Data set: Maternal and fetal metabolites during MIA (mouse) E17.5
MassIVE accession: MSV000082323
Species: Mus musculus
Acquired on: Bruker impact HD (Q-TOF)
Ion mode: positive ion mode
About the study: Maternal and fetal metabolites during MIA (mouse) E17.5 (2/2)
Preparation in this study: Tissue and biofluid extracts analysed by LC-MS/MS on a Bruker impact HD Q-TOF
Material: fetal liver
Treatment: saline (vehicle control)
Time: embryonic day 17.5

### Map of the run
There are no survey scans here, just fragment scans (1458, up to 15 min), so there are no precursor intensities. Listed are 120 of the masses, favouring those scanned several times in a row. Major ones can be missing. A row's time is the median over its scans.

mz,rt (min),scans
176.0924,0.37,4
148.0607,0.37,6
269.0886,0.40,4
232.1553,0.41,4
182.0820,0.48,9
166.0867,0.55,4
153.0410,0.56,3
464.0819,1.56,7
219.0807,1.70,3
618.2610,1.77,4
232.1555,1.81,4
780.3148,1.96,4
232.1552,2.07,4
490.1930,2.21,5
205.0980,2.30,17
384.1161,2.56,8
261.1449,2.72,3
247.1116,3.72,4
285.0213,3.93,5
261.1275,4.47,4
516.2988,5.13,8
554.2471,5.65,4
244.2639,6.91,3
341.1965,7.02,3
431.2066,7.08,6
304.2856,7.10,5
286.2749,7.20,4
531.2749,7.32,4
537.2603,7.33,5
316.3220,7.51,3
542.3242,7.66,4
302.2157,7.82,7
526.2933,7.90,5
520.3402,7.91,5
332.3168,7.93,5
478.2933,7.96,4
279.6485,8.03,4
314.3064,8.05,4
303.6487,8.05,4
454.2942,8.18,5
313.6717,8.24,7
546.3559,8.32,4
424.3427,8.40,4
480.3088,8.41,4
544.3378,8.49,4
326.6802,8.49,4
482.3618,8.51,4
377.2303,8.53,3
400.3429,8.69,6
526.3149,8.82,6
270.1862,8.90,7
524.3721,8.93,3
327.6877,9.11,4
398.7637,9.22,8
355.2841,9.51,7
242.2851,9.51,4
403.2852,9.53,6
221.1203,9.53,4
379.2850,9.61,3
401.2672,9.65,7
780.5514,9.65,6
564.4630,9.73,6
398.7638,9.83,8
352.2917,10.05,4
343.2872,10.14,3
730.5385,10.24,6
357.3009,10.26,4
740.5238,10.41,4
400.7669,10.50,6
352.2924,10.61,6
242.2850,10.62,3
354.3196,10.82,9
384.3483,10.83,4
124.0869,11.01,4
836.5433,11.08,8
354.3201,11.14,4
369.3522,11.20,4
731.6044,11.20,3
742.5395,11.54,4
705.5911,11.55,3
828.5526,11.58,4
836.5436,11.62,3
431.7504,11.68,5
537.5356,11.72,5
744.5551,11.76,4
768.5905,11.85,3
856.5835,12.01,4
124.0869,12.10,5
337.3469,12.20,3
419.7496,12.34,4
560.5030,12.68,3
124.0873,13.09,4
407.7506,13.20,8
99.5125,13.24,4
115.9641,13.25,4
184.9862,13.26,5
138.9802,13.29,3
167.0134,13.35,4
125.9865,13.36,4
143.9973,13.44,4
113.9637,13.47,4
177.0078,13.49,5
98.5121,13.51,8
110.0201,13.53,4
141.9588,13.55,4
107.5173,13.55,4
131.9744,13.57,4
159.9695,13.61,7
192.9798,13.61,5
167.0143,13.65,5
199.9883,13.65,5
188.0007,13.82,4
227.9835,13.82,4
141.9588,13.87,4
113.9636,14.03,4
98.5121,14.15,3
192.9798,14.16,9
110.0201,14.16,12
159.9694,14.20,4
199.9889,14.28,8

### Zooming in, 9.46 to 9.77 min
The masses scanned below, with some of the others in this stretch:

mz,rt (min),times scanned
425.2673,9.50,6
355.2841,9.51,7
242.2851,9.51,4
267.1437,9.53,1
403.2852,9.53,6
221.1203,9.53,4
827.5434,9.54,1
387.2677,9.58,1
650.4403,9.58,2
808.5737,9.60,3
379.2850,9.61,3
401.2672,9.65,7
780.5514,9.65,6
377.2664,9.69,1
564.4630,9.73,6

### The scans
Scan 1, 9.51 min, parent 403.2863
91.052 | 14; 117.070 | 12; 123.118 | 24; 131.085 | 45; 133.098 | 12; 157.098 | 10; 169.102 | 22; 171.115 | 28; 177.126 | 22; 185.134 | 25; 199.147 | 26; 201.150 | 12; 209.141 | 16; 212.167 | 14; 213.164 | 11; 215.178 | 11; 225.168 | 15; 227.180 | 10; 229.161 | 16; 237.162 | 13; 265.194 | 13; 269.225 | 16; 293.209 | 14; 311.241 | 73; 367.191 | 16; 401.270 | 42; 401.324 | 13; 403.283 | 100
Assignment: Best ion formula, uncertain: C25H39O4+.

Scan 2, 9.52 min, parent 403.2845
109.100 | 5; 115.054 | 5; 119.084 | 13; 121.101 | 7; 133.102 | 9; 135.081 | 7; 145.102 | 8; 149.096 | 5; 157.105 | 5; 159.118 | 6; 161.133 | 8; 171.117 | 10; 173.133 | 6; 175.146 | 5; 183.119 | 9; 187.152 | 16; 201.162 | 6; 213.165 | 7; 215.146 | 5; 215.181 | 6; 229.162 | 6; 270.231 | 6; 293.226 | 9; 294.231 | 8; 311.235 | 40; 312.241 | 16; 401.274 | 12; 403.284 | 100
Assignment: Best ion formula, uncertain: C25H39O4+.

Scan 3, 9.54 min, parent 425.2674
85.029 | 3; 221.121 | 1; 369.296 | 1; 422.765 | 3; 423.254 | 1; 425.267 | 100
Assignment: Best ion formula, uncertain: C25H38NaO4+. Another ion of the same compound would help confirm this.

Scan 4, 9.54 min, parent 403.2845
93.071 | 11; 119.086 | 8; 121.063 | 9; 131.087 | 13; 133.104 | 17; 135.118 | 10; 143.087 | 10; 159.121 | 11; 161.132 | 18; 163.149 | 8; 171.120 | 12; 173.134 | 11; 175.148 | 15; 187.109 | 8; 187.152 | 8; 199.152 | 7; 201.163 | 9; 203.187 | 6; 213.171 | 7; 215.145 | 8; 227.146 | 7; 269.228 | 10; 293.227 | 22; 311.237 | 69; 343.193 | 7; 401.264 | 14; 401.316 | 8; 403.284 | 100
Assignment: The ion is C25H39O4+. Confidence 0.96.
Assigned peaks:
- 93.071: C7H9+
- 119.086: C9H11+
- 131.087: C10H11+
- 135.118: C10H15+
- 143.087: C11H11+
- 161.132: C12H17+
- 163.149: C12H19+
- 173.134: C13H17+
- 175.148: C13H19+
- 215.145: C15H19O+ loss of C10H20O3
- 269.228: C20H29+ loss of C5H10O4
- 293.227: C22H29+
- 311.237: C22H31O+ loss of C3H8O3
- 403.284: C25H39O4+ precursor

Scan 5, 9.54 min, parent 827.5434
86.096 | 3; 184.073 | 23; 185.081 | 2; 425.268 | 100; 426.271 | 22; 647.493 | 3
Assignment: The ion is C50H76NaO8+. Confidence 0.92.

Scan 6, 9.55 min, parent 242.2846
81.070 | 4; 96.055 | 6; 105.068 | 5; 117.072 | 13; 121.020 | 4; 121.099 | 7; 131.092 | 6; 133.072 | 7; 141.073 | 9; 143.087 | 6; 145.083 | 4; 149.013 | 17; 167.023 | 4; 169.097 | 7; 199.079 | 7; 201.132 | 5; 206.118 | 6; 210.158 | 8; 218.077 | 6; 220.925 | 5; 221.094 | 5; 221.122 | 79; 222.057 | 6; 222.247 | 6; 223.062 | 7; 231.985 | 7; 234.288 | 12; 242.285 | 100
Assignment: Best ion formula, uncertain: C16H36N+. Some main peaks are unassigned, so the spectrum may be mixed.

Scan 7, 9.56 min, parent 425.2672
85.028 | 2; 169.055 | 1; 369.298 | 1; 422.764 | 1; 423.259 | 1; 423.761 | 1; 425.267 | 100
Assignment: Best ion formula, uncertain: C25H38NaO4+. Another ion of the same compound would help confirm this.

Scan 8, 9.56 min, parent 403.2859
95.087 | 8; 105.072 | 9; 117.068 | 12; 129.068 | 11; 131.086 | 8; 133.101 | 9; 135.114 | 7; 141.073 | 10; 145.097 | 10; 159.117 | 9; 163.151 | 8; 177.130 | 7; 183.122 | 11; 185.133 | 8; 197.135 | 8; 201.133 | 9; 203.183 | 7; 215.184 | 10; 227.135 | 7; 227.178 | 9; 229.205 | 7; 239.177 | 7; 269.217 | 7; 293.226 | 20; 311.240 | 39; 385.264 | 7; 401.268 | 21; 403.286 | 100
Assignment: Best ion formula, uncertain: C25H39O4+.

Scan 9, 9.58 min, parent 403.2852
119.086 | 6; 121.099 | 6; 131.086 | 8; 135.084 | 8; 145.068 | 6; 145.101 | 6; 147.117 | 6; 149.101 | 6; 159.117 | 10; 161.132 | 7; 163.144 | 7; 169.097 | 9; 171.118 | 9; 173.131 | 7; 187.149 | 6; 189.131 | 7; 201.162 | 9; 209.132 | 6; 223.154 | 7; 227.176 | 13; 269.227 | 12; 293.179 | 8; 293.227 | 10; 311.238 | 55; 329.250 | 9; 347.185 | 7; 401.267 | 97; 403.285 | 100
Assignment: Best ion formula, uncertain: C25H39O4+.

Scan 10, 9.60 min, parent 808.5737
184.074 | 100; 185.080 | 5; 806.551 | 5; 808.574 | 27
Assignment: C42H83NO11P+; most likely C42H82NO11P as [M+H]+. No structure assigned. Confidence 0.86. Likely class: Glycerophospholipids.
Assigned peaks:
- 184.074: C5H15NO4P+
- 808.574: C42H83NO11P+ precursor

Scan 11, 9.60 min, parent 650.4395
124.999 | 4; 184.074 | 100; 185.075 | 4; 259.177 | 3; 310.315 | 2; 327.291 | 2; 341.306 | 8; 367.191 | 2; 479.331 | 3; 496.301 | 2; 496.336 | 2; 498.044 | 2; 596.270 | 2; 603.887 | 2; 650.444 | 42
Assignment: C33H65NO9P+; most likely C33H64NO9P as [M+H]+. No structure assigned. Confidence 0.84. Likely class: Glycerophospholipids.
Assigned peaks:
- 124.999: C2H6O4P+
- 184.074: C5H15NO4P+
- 341.306: C21H41O3+
- 650.444: C33H65NO9P+ precursor

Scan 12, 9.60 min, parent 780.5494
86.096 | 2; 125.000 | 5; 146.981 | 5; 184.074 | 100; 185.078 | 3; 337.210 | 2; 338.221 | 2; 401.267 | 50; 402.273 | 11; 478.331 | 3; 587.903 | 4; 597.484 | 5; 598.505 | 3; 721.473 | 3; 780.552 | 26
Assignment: C44H79NO8P+; most likely C44H78NO8P as [M+H]+. No structure assigned. Confidence 0.92. Likely class: Glycerophospholipids.
Assigned peaks:
- 125.000: C2H6O4P+
- 184.074: C5H15NO4P+
- 780.552: C44H79NO8P+ precursor

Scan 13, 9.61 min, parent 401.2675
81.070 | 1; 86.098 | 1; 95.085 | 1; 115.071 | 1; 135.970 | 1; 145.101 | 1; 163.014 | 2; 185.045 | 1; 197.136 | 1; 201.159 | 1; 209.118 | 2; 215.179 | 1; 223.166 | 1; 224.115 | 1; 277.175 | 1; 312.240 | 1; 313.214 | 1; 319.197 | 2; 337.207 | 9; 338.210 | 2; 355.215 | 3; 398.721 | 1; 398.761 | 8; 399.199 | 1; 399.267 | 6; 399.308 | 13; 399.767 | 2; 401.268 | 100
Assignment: The ion is C23H38NaO4+. Another ion of the same compound would help confirm this.

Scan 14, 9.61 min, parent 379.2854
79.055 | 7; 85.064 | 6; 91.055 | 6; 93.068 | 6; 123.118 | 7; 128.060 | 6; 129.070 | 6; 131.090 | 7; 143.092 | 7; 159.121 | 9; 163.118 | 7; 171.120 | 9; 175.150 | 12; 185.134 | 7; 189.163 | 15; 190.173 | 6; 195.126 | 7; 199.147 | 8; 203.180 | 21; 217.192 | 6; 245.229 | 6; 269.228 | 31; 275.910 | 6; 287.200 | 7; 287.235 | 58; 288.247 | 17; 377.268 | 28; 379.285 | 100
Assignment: The ion is C23H39O4+.

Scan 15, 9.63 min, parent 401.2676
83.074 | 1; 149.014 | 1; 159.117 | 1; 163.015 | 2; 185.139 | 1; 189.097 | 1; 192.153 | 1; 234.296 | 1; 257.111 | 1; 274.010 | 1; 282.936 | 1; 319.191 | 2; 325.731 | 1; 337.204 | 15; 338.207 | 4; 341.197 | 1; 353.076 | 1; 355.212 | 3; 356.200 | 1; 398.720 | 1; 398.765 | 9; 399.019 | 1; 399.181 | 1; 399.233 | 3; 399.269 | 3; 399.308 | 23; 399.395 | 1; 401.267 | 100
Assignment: The ion is C23H38NaO4+. Another ion of the same compound would help confirm this.

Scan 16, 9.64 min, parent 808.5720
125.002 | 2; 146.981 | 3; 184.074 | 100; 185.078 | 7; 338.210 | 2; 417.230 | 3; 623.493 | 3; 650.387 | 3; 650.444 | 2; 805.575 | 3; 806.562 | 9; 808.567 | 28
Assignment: C42H83NO11P+; most likely C42H82NO11P as [M+H]+. No structure assigned. Confidence 0.84. Likely class: Glycerophospholipids.
Assigned peaks:
- 184.074: C5H15NO4P+

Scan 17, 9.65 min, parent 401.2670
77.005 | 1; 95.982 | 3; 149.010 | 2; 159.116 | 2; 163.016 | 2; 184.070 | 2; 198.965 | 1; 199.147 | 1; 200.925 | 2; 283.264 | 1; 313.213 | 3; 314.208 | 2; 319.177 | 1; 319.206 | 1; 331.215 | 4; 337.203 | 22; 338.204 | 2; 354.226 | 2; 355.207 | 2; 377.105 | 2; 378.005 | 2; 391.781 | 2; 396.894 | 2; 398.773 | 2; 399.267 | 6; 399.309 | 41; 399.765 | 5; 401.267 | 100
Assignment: The ion is C23H38NaO4+. Another ion of the same compound would help confirm this.

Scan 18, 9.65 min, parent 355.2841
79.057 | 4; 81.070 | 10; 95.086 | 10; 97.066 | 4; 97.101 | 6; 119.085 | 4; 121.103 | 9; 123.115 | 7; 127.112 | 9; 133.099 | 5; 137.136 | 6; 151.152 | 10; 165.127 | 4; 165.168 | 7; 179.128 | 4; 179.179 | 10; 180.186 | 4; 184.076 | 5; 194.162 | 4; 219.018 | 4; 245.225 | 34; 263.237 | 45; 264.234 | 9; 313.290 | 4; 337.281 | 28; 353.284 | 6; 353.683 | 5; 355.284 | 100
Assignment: Tentatively the lipid MG 18:2 (C21H38O4, [M+H]+). Confidence 0.68.
Assigned peaks:
- 81.070: C6H9+
- 95.086: C7H11+
- 97.066: C6H9O+
- 97.101: C7H13+
- 119.085: C9H11+
- 127.112: C8H15O+
- 165.127: C11H17O+ loss of C10H22O3
- 179.128: C8H19O4+ loss of C13H20
- 179.179: C13H23+ loss of C8H16O4
- 245.225: C18H29+
- 263.237: C18H31O+ loss of C3H8O3
- 355.284: C21H39O4+ precursor

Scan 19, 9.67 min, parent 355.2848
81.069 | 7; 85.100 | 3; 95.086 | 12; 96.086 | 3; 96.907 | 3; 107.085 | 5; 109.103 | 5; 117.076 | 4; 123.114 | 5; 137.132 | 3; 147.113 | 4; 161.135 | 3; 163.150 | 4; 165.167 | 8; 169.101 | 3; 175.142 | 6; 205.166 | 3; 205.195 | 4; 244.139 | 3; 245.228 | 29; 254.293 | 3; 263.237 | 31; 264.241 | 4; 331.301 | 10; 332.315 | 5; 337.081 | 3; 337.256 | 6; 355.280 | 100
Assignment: Ranked ion formulas (unconfirmed): C21H39O4+, score 0.64. If right, neutral C21H38O4, [M+H]+. Assuming C21H39O4+: fragment formulas: 263.237 C18H31O+, 245.228 C18H29+, 205.195 C15H25+, 169.101 C13H13+, 137.132 C10H17+, 109.103 C8H13+, 107.085 C8H11+, 95.086 C7H11+, 85.100 C6H13+, 81.069 C6H9+. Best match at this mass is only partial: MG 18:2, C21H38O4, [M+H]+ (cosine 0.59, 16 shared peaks).

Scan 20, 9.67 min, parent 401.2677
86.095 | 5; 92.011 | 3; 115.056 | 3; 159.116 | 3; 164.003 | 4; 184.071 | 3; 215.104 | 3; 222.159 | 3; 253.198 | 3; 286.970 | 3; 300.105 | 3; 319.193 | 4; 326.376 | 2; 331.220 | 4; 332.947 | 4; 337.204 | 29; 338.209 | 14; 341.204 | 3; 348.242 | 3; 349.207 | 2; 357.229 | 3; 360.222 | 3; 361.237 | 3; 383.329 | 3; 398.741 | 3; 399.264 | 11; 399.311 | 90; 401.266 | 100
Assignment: The ion is C23H38NaO4+. Another ion of the same compound would help confirm this. Some main peaks are unassigned, so the spectrum may be mixed.

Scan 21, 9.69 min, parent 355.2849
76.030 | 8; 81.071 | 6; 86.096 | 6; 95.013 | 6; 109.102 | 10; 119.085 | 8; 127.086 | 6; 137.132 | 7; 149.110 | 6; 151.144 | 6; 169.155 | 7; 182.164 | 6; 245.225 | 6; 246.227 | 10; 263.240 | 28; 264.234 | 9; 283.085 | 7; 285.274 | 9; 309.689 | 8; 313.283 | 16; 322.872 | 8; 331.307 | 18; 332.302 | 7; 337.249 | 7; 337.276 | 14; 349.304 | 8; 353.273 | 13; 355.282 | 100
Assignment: Losses from the precursor: H2O to 337.276. Small ions: 119.085 C9H11+, 109.102 C8H13+, 95.013 C5H3O2+, 86.096 C5H12N+, 81.071 C6H9+. Formula: undetermined. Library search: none.

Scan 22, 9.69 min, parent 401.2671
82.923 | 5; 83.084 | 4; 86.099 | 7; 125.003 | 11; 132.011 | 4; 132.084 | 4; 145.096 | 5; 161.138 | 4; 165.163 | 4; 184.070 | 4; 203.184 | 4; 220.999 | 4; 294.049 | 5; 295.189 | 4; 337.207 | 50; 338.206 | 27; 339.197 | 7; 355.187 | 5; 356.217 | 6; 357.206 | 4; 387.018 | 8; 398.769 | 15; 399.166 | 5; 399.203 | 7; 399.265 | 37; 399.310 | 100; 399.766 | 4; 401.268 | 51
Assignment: The ion is C23H38NaO4+. Another ion of the same compound would help confirm this. Some main peaks are unassigned, so the spectrum may be mixed.

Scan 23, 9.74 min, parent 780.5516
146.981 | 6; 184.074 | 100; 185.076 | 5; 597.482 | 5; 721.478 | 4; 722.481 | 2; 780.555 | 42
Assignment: Best ion formula, uncertain: C42H80NNaO8P+. Confidence 0.62. Likely class: Glycerophospholipids.
Assigned peaks:
- 146.981: C2H5NaO4P+
- 780.555: C42H80NNaO8P+ precursor

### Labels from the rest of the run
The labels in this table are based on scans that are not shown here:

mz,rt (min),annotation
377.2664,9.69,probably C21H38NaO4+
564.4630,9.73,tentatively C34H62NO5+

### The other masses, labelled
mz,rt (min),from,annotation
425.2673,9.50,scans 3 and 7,tentatively C25H38NaO4+
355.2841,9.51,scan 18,"tentatively MG 18:2, C21H38O4 [M+H]+"
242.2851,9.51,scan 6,tentatively C16H36N+ (the spectrum may be mixed)
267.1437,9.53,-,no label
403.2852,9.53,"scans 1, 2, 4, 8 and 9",tentatively C25H39O4+
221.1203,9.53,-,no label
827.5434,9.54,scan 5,C50H76NaO8+
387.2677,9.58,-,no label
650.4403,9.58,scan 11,probably C33H64NO9P [M+H]+
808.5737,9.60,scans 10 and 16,probably C42H82NO11P [M+H]+
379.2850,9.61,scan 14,probably C23H39O4+
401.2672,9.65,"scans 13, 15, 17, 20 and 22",probably C23H38NaO4+
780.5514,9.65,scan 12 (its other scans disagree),probably C44H78NO8P [M+H]+